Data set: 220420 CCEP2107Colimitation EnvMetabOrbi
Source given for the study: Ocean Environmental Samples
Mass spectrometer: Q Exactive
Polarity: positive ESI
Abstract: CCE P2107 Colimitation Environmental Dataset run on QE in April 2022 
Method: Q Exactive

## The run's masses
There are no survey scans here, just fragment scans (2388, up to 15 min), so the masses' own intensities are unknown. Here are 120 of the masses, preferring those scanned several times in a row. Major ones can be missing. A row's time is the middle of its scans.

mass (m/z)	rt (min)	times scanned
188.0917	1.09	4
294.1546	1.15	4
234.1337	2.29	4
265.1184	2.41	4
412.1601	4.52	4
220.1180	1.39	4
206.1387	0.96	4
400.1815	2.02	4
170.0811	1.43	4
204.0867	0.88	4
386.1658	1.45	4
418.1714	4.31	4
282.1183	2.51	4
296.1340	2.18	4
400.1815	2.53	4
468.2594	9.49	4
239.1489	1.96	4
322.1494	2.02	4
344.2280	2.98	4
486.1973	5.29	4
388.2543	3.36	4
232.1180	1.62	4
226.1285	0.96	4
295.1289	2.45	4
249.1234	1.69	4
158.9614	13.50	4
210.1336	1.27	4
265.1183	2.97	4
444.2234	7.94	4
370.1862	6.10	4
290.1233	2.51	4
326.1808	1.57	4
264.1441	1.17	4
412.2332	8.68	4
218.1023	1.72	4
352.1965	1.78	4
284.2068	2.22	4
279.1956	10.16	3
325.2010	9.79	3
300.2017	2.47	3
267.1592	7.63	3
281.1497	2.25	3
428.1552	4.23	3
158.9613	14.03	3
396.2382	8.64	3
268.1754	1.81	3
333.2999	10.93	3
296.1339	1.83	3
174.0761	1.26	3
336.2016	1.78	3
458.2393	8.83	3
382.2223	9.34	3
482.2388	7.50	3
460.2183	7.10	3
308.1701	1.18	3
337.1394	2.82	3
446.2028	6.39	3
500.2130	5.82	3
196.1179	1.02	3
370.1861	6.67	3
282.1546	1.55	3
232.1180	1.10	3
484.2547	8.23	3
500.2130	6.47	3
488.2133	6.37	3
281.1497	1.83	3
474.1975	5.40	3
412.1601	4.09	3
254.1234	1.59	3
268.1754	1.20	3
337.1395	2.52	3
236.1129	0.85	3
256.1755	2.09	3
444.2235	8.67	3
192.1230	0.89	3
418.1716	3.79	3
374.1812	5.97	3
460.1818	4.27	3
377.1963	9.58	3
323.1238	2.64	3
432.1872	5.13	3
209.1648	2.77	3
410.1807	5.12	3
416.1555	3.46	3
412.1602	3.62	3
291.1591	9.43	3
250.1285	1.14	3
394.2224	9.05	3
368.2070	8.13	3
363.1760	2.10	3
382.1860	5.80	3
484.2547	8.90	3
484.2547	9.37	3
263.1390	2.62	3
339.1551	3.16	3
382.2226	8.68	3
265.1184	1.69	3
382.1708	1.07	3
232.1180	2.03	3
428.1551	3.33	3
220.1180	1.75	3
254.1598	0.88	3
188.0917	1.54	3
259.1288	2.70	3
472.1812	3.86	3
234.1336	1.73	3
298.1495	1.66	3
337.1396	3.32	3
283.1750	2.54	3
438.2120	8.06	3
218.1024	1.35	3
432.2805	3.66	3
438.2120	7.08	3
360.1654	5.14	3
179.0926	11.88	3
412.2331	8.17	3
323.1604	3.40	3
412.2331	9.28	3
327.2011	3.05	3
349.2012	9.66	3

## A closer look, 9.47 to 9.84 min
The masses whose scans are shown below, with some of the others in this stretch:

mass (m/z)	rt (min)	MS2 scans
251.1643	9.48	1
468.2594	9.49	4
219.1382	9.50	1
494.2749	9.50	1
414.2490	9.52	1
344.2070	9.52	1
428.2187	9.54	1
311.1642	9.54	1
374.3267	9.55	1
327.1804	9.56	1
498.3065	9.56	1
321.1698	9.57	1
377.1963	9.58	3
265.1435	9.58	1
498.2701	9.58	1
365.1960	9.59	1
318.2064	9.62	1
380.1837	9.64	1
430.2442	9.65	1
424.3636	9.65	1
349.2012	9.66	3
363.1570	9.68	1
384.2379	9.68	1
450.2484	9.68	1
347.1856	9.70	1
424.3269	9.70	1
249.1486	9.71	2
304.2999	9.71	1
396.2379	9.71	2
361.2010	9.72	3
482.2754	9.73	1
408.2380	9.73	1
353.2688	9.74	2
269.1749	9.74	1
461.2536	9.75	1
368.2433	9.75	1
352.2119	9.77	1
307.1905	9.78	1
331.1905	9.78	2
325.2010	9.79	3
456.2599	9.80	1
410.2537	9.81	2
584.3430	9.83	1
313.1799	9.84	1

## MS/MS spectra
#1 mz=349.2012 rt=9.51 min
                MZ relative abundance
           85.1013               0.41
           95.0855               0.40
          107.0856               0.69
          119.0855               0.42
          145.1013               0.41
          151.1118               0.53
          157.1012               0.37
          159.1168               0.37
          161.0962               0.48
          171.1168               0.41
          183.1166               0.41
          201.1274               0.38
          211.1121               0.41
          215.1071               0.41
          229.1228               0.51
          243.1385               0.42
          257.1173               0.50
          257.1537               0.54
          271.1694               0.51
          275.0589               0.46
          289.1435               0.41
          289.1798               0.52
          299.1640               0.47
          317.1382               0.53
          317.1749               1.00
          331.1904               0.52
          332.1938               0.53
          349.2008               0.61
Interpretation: C20H29O5+; most likely C20H28O5 as [M+H]+. No structure assigned.
Peak assignments:
  85.1013: C6H13+
  95.0855: C7H11+
  107.0856: C8H11+
  119.0855: C9H11+
  145.1013: C11H13+
  151.1118: C10H15O+
  157.1012: C12H13+
  159.1168: C12H15+
  161.0962: C11H13O+
  171.1168: C13H15+
  183.1166: C14H15+
  201.1274: C14H17O+
  215.1071: C14H15O2+
  229.1228: C15H17O2+
  243.1385: C16H19O2+
  257.1537: C17H21O2+ (C3H8O3 lost)
  271.1694: C18H23O2+ (C2H6O3 lost)
  289.1435: C17H21O4+ (C3H8O lost)
  289.1798: C18H25O3+ (C2H4O2 lost)
  299.1640: C19H23O3+
  317.1749: C19H25O4+ (CH4O lost)
  331.1904: C20H27O4+ (H2O lost)
  349.2008: C20H29O5+ precursor

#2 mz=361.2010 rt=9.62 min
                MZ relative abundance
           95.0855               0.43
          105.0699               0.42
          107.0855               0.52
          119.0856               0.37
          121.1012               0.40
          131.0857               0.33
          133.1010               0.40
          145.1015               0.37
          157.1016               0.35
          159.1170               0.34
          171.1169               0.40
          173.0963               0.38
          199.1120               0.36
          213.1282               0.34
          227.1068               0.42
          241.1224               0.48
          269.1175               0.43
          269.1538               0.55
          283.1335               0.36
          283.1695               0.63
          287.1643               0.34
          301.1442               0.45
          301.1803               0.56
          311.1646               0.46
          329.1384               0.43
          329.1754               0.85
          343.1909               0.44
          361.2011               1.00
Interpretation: Composition C21H29O5+; not identified further.
Peak assignments:
  95.0855: C7H11+
  105.0699: C8H9+
  107.0855: C8H11+
  119.0856: C9H11+
  121.1012: C9H13+
  131.0857: C10H11+
  133.1010: C10H13+
  145.1015: C11H13+
  157.1016: C12H13+
  159.1170: C12H15+
  171.1169: C13H15+
  173.0963: C12H13O+
  199.1120: C14H15O+
  213.1282: C15H17O+
  227.1068: C15H15O2+
  241.1224: C16H17O2+
  269.1538: C18H21O2+ (C3H8O3 lost)
  283.1335: C18H19O3+
  283.1695: C19H23O2+ (C2H6O3 lost)
  287.1643: C18H23O3+ (C3H6O2 lost)
  301.1442: C18H21O4+ (C3H8O lost)
  301.1803: C19H25O3+ (C2H4O2 lost)
  311.1646: C20H23O3+
  329.1754: C20H25O4+ (CH4O lost)
  343.1909: C21H27O4+ (H2O lost)
  361.2011: C21H29O5+ precursor

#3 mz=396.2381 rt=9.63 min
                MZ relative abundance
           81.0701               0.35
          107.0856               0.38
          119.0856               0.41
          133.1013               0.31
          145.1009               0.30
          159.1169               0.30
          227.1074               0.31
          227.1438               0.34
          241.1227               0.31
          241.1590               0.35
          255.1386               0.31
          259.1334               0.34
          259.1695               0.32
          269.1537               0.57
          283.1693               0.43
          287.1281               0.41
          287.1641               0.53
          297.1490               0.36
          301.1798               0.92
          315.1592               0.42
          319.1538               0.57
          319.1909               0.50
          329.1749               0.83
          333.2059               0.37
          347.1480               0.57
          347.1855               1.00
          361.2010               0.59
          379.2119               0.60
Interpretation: C21H34NO6+; most likely C21H30O6 as [M+NH4]+. No structure assigned.
Peak assignments:
  81.0701: C6H9+
  107.0856: C8H11+
  119.0856: C9H11+
  133.1013: C10H13+
  145.1009: C11H13+
  159.1169: C12H15+
  259.1695: C17H23O2+
  269.1537: C18H21O2+
  283.1693: C19H23O2+
  287.1641: C18H23O3+
  297.1490: C19H21O3+
  301.1798: C19H25O3+
  315.1592: C19H23O4+
  319.1538: C18H23O5+
  319.1909: C19H27O4+ (C2H7NO2 lost)
  329.1749: C20H25O4+
  333.2059: C20H29O4+ (CH5NO2 lost)
  347.1855: C20H27O5+
  361.2010: C21H29O5+ (H2O + NH3 lost)
  379.2119: C21H31O6+ (NH3 lost)

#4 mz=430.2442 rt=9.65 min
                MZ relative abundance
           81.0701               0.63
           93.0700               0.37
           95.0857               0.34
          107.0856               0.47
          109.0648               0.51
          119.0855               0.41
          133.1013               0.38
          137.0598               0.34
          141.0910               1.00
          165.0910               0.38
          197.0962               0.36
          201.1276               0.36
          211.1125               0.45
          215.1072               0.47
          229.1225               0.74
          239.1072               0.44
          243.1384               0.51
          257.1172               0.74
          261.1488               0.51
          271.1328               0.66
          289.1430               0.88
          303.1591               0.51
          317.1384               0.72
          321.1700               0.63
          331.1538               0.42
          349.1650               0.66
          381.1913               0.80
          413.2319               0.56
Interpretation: C21H36NO8+; most likely C21H32O8 as [M+NH4]+. No structure assigned.
Peak assignments:
  81.0701: C6H9+
  93.0700: C7H9+
  95.0857: C7H11+
  107.0856: C8H11+
  109.0648: C7H9O+
  119.0855: C9H11+
  133.1013: C10H13+
  137.0598: C8H9O2+
  141.0910: C8H13O2+
  165.0910: C10H13O2+
  197.0962: C14H13O+
  201.1276: C14H17O+
  211.1125: C15H15O+
  215.1072: C14H15O2+
  229.1225: C15H17O2+
  303.1591: C18H23O4+
  317.1384: C18H21O5+
  321.1700: C18H25O5+
  331.1538: C19H23O5+
  349.1650: C19H25O6+
  381.1913: C20H29O7+

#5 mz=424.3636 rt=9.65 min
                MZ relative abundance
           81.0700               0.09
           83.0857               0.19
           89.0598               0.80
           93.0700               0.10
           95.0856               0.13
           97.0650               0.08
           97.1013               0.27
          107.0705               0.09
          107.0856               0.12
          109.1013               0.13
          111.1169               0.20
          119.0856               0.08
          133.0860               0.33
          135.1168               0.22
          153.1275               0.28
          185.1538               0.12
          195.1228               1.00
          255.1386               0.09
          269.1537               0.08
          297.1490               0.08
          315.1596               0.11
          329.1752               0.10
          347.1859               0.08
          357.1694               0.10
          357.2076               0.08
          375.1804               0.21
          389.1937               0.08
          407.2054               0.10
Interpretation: [M+NH4]+ of C22H46O6; a weak lead is Laureth-5, CCCCCCCCCCCCOCCOCCOCCOCCOCCO or something close to it.
Peak assignments:
  81.0700: C6H9+
  83.0857: C6H11+
  93.0700: C7H9+
  95.0856: C7H11+
  97.0650: C6H9O+
  97.1013: C7H13+
  107.0705: C4H11O3+
  107.0856: C8H11+
  109.1013: C8H13+
  111.1169: C8H15+
  119.0856: C9H11+
  135.1168: C10H15+
  153.1275: C10H17O+
  185.1538: C11H21O2+
  195.1228: C8H19O5+

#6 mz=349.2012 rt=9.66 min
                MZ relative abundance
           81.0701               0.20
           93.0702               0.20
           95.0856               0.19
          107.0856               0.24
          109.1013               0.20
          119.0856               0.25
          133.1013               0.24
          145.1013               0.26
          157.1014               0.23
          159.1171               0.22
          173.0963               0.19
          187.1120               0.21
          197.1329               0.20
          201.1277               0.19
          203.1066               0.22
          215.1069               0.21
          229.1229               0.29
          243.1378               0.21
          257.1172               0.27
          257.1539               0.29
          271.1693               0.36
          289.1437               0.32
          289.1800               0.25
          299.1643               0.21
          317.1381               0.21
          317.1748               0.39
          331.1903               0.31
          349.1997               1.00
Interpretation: Composition C20H29O5+; not identified further.
Peak assignments:
  81.0701: C6H9+
  93.0702: C7H9+
  95.0856: C7H11+
  107.0856: C8H11+
  109.1013: C8H13+
  119.0856: C9H11+
  133.1013: C10H13+
  145.1013: C11H13+
  157.1014: C12H13+
  159.1171: C12H15+
  173.0963: C12H13O+
  187.1120: C13H15O+
  197.1329: C15H17+
  201.1277: C14H17O+
  203.1066: C13H15O2+
  215.1069: C14H15O2+
  229.1229: C15H17O2+
  243.1378: C16H19O2+
  257.1539: C17H21O2+ (C3H8O3 lost)
  271.1693: C18H23O2+ (C2H6O3 lost)
  289.1437: C17H21O4+ (C3H8O lost)
  289.1800: C18H25O3+ (C2H4O2 lost)
  299.1643: C19H23O3+
  317.1748: C19H25O4+ (CH4O lost)
  331.1903: C20H27O4+ (H2O lost)
  349.1997: C20H29O5+ precursor

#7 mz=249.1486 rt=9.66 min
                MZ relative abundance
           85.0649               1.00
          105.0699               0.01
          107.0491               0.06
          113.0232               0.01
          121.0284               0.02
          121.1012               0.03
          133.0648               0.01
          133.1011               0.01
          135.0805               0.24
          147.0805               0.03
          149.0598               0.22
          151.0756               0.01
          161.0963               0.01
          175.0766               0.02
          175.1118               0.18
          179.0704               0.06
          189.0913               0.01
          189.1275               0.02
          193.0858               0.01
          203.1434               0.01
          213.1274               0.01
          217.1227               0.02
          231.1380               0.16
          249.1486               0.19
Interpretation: Composition C15H21O3+; not identified further.
Peak assignments:
  85.0649: C5H9O+
  107.0491: C7H7O+
  135.0805: C9H11O+
  149.0598: C9H9O2+
  175.1118: C12H15O+ (C3H6O2 lost)
  179.0704: C10H11O3+ (C5H10 lost)
  231.1380: C15H19O2+ (H2O lost)
  249.1486: C15H21O3+ precursor

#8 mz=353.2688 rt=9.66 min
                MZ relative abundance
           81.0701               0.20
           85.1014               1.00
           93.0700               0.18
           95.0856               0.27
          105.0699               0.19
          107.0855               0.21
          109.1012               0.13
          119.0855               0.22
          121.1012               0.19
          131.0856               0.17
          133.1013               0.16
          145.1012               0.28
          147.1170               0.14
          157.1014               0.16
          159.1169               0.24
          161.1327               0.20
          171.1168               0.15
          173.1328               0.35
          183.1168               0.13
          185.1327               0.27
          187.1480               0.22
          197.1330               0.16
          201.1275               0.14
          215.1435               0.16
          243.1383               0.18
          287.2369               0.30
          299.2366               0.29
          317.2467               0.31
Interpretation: C21H37O4+; most likely C21H36O4 as [M+H]+. No structure assigned.
Peak assignments:
  81.0701: C6H9+
  85.1014: C6H13+
  93.0700: C7H9+
  95.0856: C7H11+
  105.0699: C8H9+
  107.0855: C8H11+
  109.1012: C8H13+
  119.0855: C9H11+
  121.1012: C9H13+
  131.0856: C10H11+
  133.1013: C10H13+
  145.1012: C11H13+
  147.1170: C11H15+
  157.1014: C12H13+
  159.1169: C12H15+
  161.1327: C12H17+
  171.1168: C13H15+
  173.1328: C13H17+
  183.1168: C14H15+
  185.1327: C14H17+
  187.1480: C14H19+
  287.2369: C20H31O+
  299.2366: C21H31O+ (3 H2O lost)
  317.2467: C21H33O2+ (2 H2O lost)

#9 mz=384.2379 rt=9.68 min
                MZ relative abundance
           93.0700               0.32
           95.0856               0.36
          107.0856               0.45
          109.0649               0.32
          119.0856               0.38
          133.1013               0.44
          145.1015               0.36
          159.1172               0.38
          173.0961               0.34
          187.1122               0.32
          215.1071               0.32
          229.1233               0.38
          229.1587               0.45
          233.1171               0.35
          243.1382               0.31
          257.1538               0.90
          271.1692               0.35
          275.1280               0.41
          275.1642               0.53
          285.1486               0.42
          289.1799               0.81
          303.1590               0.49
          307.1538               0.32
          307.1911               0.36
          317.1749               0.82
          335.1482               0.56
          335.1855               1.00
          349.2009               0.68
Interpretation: C20H34NO6+; most likely C20H30O6 as [M+NH4]+. No structure assigned.
Peak assignments:
  93.0700: C7H9+
  95.0856: C7H11+
  107.0856: C8H11+
  109.0649: C7H9O+
  119.0856: C9H11+
  133.1013: C10H13+
  145.1015: C11H13+
  159.1172: C12H15+
  173.0961: C12H13O+
  187.1122: C13H15O+
  257.1538: C17H21O2+
  271.1692: C18H23O2+
  275.1642: C17H23O3+
  285.1486: C18H21O3+
  289.1799: C18H25O3+
  303.1590: C18H23O4+
  307.1538: C17H23O5+
  307.1911: C18H27O4+ (C2H7NO2 lost)
  317.1749: C19H25O4+
  335.1855: C19H27O5+
  349.2009: C20H29O5+ (H2O + NH3 lost)

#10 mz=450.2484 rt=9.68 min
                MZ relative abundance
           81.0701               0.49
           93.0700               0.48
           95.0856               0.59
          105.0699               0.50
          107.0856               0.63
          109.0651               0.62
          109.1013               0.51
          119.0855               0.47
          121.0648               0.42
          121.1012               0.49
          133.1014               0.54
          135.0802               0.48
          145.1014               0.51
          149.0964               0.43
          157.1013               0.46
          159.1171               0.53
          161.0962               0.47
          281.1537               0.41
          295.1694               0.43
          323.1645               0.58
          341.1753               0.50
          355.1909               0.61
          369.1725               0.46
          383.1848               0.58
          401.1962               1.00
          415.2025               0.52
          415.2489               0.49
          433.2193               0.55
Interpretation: C24H36NO7+; most likely C24H32O7 as [M+NH4]+. No structure assigned.
Peak assignments:
  81.0701: C6H9+
  93.0700: C7H9+
  95.0856: C7H11+
  105.0699: C8H9+
  107.0856: C8H11+
  109.0651: C7H9O+
  109.1013: C8H13+
  119.0855: C9H11+
  121.0648: C8H9O+
  121.1012: C9H13+
  133.1014: C10H13+
  135.0802: C9H11O+
  145.1014: C11H13+
  149.0964: C10H13O+
  157.1013: C12H13+
  159.1171: C12H15+
  161.0962: C11H13O+
  323.1645: C21H23O3+
  341.1753: C21H25O4+
  355.1909: C22H27O4+
  383.1848: C23H27O5+
  401.1962: C23H29O6+
Structure candidates for C24H32O7 [M+NH4]+, most likely first:
  Chrolactomycin, C=C1C(=O)C2(OC)C(=O)OC34CC(C)C(C(=O)O)=CC3CCCC(C)CC(C)C1OC24 (39%)
  COCC1(C)CC(C(=O)OC)C2(C)CCC3C(=O)OC(c4ccoc4)CC3(C)C2C1=O (7%)
  COC1=CC(C)C2CC3OC(=O)CC4C(C)=C(OC)C(=O)C(C34C)C2(C)C1OC(C)=O (4%)
  other (50%)

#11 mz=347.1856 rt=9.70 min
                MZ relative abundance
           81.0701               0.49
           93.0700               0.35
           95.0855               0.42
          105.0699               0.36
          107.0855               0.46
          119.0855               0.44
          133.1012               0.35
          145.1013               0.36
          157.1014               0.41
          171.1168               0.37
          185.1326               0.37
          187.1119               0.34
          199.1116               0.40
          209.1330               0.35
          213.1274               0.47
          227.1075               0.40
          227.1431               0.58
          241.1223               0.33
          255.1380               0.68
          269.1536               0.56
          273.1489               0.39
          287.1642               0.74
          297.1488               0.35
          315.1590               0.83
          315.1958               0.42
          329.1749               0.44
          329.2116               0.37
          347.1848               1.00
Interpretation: Composition C20H27O5+; not identified further.
Peak assignments:
  81.0701: C6H9+
  93.0700: C7H9+
  95.0855: C7H11+
  105.0699: C8H9+
  107.0855: C8H11+
  119.0855: C9H11+
  133.1012: C10H13+
  145.1013: C11H13+
  157.1014: C12H13+
  171.1168: C13H15+
  185.1326: C14H17+
  187.1119: C13H15O+
  199.1116: C14H15O+
  209.1330: C16H17+
  213.1274: C15H17O+
  227.1075: C15H15O2+
  227.1431: C16H19O+
  241.1223: C16H17O2+
  255.1380: C17H19O2+ (C3H8O3 lost)
  269.1536: C18H21O2+ (C2H6O3 lost)
  273.1489: C17H21O3+ (C3H6O2 lost)
  287.1642: C18H23O3+ (C2H4O2 lost)
  297.1488: C19H21O3+
  315.1590: C19H23O4+ (CH4O lost)
  329.1749: C20H25O4+ (H2O lost)
  347.1848: C20H27O5+ precursor

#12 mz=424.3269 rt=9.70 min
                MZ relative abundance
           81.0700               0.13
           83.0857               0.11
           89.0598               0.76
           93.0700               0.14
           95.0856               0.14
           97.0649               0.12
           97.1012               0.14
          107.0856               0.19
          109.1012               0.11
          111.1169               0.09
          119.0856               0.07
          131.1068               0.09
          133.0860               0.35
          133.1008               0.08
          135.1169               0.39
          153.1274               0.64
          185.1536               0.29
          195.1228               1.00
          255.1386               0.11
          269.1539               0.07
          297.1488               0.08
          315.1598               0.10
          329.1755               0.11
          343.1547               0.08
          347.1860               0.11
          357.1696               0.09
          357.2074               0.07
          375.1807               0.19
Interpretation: C21H46NO7+; most likely C21H42O7 as [M+NH4]+. No structure assigned.
Peak assignments:
  81.0700: C6H9+
  83.0857: C6H11+
  89.0598: C4H9O2+
  93.0700: C7H9+
  95.0856: C7H11+
  97.0649: C6H9O+
  97.1012: C7H13+
  107.0856: C8H11+
  109.1012: C8H13+
  111.1169: C8H15+
  119.0856: C9H11+
  131.1068: C7H15O2+
  133.0860: C6H13O3+
  133.1008: C10H13+
  135.1169: C10H15+
  153.1274: C10H17O+
  185.1536: C11H21O2+
  195.1228: C8H19O5+

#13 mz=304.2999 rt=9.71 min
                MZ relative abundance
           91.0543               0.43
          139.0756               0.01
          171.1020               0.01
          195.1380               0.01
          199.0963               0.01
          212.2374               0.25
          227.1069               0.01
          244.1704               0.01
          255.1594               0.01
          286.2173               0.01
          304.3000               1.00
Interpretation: [M]+ of C21H38N: Benzododecinium, CCCCCCCCCCCC[N+](C)(C)Cc1ccccc1, or an isomer much like it. Class: Benzene and substituted derivatives.
Peak assignments:
  91.0543: C7H7+
  212.2374: C14H30N+ (C7H8 lost)
  304.3000: C21H38N+ precursor

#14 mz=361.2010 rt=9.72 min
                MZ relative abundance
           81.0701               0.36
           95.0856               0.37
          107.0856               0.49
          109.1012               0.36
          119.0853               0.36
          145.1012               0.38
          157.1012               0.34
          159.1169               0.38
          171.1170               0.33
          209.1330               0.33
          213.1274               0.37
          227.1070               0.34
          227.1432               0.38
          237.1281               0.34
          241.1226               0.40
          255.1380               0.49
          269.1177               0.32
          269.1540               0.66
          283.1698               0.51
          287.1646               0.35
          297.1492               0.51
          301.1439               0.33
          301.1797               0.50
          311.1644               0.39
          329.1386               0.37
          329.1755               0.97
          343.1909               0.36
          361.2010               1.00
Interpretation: Elutes with scan 3, and together they fit one molecule, C21H30O6, as [M+NH4]+ there and [M+H-H2O]+ here. That would make the ion C21H29O5+.
Peak assignments:
  81.0701: C6H9+
  95.0856: C7H11+
  107.0856: C8H11+
  109.1012: C8H13+
  119.0853: C9H11+
  145.1012: C11H13+
  157.1012: C12H13+
  159.1169: C12H15+
  171.1170: C13H15+
  209.1330: C16H17+
  213.1274: C15H17O+
  227.1070: C15H15O2+
  227.1432: C16H19O+
  241.1226: C16H17O2+
  255.1380: C17H19O2+
  269.1540: C18H21O2+ (C3H8O3 lost)
  283.1698: C19H23O2+ (C2H6O3 lost)
  287.1646: C18H23O3+ (C3H6O2 lost)
  297.1492: C19H21O3+
  301.1439: C18H21O4+ (C3H8O lost)
  301.1797: C19H25O3+ (C2H4O2 lost)
  311.1644: C20H23O3+
  329.1755: C20H25O4+ (CH4O lost)
  343.1909: C21H27O4+ (H2O lost)
  361.2010: C21H29O5+ precursor

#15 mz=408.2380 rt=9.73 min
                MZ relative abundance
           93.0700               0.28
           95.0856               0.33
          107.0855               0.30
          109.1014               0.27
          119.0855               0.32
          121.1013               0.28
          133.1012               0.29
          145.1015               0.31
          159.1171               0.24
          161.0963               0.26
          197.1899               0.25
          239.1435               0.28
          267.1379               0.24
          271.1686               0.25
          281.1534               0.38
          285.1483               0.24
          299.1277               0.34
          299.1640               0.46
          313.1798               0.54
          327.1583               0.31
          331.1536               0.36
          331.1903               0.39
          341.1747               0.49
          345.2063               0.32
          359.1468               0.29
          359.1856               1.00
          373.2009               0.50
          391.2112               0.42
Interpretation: C22H34NO6+; most likely C22H30O6 as [M+NH4]+. No structure assigned.
Peak assignments:
  93.0700: C7H9+
  95.0856: C7H11+
  107.0855: C8H11+
  109.1014: C8H13+
  119.0855: C9H11+
  121.1013: C9H13+
  133.1012: C10H13+
  145.1015: C11H13+
  159.1171: C12H15+
  161.0963: C11H13O+
  197.1899: C13H25O+
  271.1686: C18H23O2+
  281.1534: C19H21O2+
  299.1640: C19H23O3+
  313.1798: C20H25O3+
  327.1583: C20H23O4+
  331.1536: C19H23O5+
  331.1903: C20H27O4+ (C2H7NO2 lost)
  341.1747: C21H25O4+
  345.2063: C21H29O4+ (CH5NO2 lost)
  359.1856: C21H27O5+
  373.2009: C22H29O5+ (H2O + NH3 lost)
  391.2112: C22H31O6+ (NH3 lost)

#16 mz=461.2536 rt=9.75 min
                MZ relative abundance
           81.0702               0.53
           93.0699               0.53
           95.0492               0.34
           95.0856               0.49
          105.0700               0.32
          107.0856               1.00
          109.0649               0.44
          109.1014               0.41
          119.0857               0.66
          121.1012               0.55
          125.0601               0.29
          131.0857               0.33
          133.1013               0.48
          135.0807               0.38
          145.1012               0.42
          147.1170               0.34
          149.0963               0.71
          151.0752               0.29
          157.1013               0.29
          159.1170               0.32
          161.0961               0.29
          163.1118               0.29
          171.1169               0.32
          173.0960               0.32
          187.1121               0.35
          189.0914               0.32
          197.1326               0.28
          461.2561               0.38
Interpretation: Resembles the [M+H]+ spectrum of Atranone B (COC1=C(C(C)C)C2CC=C(C)C3OC(C)(O)C4C(=O)OC(=C(C)CCC2(C)OC1=O)C34, m/z 447.2377); the precursor differs by +CH2. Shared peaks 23, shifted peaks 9. Likely C26H36O7, observed as [M+H]+. The link is tentative.
Peak assignments:
  81.0702: C6H9+
  93.0699: C7H9+
  95.0492: C6H7O+
  95.0856: C7H11+
  105.0700: C8H9+
  107.0856: C8H11+
  109.0649: C7H9O+
  109.1014: C8H13+
  119.0857: C9H11+
  121.1012: C9H13+
  125.0601: C7H9O2+
  131.0857: C10H11+
  133.1013: C10H13+
  135.0807: C9H11O+
  145.1012: C11H13+
  147.1170: C11H15+
  149.0963: C10H13O+
  151.0752: C9H11O2+
  157.1013: C12H13+
  159.1170: C12H15+
  161.0961: C11H13O+
  163.1118: C11H15O+
  171.1169: C13H15+
  173.0960: C12H13O+
  187.1121: C13H15O+
  461.2561: C26H37O7+ precursor

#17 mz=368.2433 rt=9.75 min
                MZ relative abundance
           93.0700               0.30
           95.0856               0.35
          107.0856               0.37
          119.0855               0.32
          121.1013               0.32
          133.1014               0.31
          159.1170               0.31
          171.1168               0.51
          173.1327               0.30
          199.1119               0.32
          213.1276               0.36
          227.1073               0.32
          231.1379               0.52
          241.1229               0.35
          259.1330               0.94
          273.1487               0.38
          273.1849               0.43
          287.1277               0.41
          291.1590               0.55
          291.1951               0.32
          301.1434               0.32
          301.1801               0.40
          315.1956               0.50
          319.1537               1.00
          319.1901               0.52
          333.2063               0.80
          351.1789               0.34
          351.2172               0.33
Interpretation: C20H34NO5+; most likely C20H30O5 as [M+NH4]+. No structure assigned.
Peak assignments:
  93.0700: C7H9+
  95.0856: C7H11+
  107.0856: C8H11+
  119.0855: C9H11+
  121.1013: C9H13+
  133.1014: C10H13+
  159.1170: C12H15+
  171.1168: C13H15+
  173.1327: C13H17+
  199.1119: C14H15O+
  273.1487: C17H21O3+
  273.1849: C18H25O2+
  291.1590: C17H23O4+
  291.1951: C18H27O3+ (C2H7NO2 lost)
  301.1801: C19H25O3+
  315.1956: C20H27O3+ (2 H2O + NH3 lost)
  319.1901: C19H27O4+
  333.2063: C20H29O4+ (H2O + NH3 lost)
  351.2172: C20H31O5+ (NH3 lost)

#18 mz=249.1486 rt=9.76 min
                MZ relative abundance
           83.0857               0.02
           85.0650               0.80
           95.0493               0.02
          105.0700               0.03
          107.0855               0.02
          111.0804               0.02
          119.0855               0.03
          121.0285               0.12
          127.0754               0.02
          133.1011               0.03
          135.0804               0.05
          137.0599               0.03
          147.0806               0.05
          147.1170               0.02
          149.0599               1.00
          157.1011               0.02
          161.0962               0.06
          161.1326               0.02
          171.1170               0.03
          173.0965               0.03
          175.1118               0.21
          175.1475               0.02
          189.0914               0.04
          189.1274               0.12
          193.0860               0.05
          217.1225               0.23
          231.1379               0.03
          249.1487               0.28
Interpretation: Composition C15H21O3+; not identified further.
Peak assignments:
  85.0650: C5H9O+
  121.0285: C7H5O2+
  135.0804: C9H11O+
  147.0806: C10H11O+
  149.0599: C9H9O2+
  161.0962: C11H13O+ (C4H8O2 lost)
  175.1118: C12H15O+ (C3H6O2 lost)
  189.0914: C12H13O2+ (C3H8O lost)
  189.1274: C13H17O+ (C2H4O2 lost)
  193.0860: C11H13O3+ (C4H8 lost)
  217.1225: C14H17O2+ (CH4O lost)
  249.1487: C15H21O3+ precursor

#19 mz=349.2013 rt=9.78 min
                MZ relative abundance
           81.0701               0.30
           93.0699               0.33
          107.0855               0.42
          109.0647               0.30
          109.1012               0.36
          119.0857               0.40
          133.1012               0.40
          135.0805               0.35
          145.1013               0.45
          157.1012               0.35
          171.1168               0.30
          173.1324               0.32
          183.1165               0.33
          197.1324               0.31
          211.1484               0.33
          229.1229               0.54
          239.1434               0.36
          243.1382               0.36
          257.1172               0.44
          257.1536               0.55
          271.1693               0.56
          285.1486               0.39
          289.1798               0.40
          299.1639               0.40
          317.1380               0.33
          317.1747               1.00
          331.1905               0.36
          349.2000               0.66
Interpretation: Elutes with scan 9, and together they fit one molecule, C20H30O6, as [M+NH4]+ there and [M+H-H2O]+ here. The ion is then C20H29O5+.
Peak assignments:
  81.0701: C6H9+
  93.0699: C7H9+
  107.0855: C8H11+
  109.0647: C7H9O+
  109.1012: C8H13+
  119.0857: C9H11+
  133.1012: C10H13+
  135.0805: C9H11O+
  145.1013: C11H13+
  157.1012: C12H13+
  171.1168: C13H15+
  173.1324: C13H17+
  183.1165: C14H15+
  197.1324: C15H17+
  211.1484: C16H19+
  229.1229: C15H17O2+
  239.1434: C17H19O+
  243.1382: C16H19O2+
  257.1536: C17H21O2+ (C3H8O3 lost)
  271.1693: C18H23O2+ (C2H6O3 lost)
  285.1486: C18H21O3+
  289.1798: C18H25O3+ (C2H4O2 lost)
  299.1639: C19H23O3+
  317.1747: C19H25O4+ (CH4O lost)
  331.1905: C20H27O4+ (H2O lost)
  349.2000: C20H29O5+ precursor

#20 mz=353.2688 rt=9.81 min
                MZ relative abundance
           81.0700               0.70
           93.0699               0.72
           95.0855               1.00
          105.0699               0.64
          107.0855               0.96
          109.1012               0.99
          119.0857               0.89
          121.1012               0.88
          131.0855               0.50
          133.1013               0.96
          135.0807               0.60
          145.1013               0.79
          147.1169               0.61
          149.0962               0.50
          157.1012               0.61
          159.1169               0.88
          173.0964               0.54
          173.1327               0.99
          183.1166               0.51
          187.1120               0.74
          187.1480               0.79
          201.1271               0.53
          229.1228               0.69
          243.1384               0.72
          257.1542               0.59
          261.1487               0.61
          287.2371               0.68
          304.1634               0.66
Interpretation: C21H37O4+; most likely C21H36O4 as [M+H]+. No structure assigned.
Peak assignments:
  81.0700: C6H9+
  93.0699: C7H9+
  95.0855: C7H11+
  105.0699: C8H9+
  107.0855: C8H11+
  109.1012: C8H13+
  119.0857: C9H11+
  121.1012: C9H13+
  131.0855: C10H11+
  133.1013: C10H13+
  135.0807: C9H11O+
  145.1013: C11H13+
  147.1169: C11H15+
  149.0962: C10H13O+
  157.1012: C12H13+
  159.1169: C12H15+
  173.0964: C12H13O+
  173.1327: C13H17+
  183.1166: C14H15+
  187.1120: C13H15O+
  187.1480: C14H19+
  287.2371: C20H31O+

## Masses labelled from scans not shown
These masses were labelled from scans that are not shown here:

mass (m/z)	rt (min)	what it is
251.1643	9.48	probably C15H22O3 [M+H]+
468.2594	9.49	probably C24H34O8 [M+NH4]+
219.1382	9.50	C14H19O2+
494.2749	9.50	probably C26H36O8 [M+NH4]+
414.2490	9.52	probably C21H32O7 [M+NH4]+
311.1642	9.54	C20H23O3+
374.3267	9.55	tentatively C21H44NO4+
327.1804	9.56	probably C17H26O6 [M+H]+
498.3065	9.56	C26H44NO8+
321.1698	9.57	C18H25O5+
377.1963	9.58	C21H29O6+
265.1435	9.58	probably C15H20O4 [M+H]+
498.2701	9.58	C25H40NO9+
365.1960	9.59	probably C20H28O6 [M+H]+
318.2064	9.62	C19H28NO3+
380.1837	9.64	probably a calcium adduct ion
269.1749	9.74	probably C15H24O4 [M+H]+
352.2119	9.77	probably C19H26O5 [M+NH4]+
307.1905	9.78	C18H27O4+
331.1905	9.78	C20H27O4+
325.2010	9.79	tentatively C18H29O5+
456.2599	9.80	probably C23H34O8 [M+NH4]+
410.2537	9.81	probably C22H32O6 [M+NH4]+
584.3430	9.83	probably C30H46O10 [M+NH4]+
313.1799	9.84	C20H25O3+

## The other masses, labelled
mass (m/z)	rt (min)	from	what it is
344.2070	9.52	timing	probably [M+NH4]+ of the molecule that gives 327.1804 (C17H26O6)
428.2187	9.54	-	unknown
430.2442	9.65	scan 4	probably C21H32O8 [M+NH4]+
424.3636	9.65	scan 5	tentatively Laureth-5 or an isomer, C22H46O6 [M+NH4]+, usually a lab contaminant
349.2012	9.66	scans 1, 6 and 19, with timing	probably [M+H-H2O]+ of the molecule that gives 384.2379 (C20H30O6)
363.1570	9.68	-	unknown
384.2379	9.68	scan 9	probably C20H30O6 [M+NH4]+
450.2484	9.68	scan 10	probably C24H32O7 [M+NH4]+
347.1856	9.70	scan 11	C20H27O5+
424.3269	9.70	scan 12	probably C21H42O7 [M+NH4]+
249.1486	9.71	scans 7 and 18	C15H21O3+
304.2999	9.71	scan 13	Benzododecinium or an isomer, C21H38N [M]+, usually a lab contaminant
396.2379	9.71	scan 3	probably C21H30O6 [M+NH4]+
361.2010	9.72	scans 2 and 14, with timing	probably [M+H-H2O]+ of the molecule that gives 396.2379 (C21H30O6)
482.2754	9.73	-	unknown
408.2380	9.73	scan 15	probably C22H30O6 [M+NH4]+
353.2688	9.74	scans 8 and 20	probably C21H36O4 [M+H]+
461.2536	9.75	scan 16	probably C26H36O7 [M+H]+
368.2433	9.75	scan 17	probably C20H30O5 [M+NH4]+

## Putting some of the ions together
- At 9.56 min, 2 masses probably come from one molecule, C17H26O6: 327.1804 [M+H]+ and 344.2070 [M+NH4]+.
- At 9.68 min, 2 masses probably come from one molecule, C20H30O6: 384.2379 [M+NH4]+ and 349.2012 [M+H-H2O]+.
- At 9.71 min, 2 masses probably come from one molecule, C21H30O6: 396.2379 [M+NH4]+ and 361.2010 [M+H-H2O]+.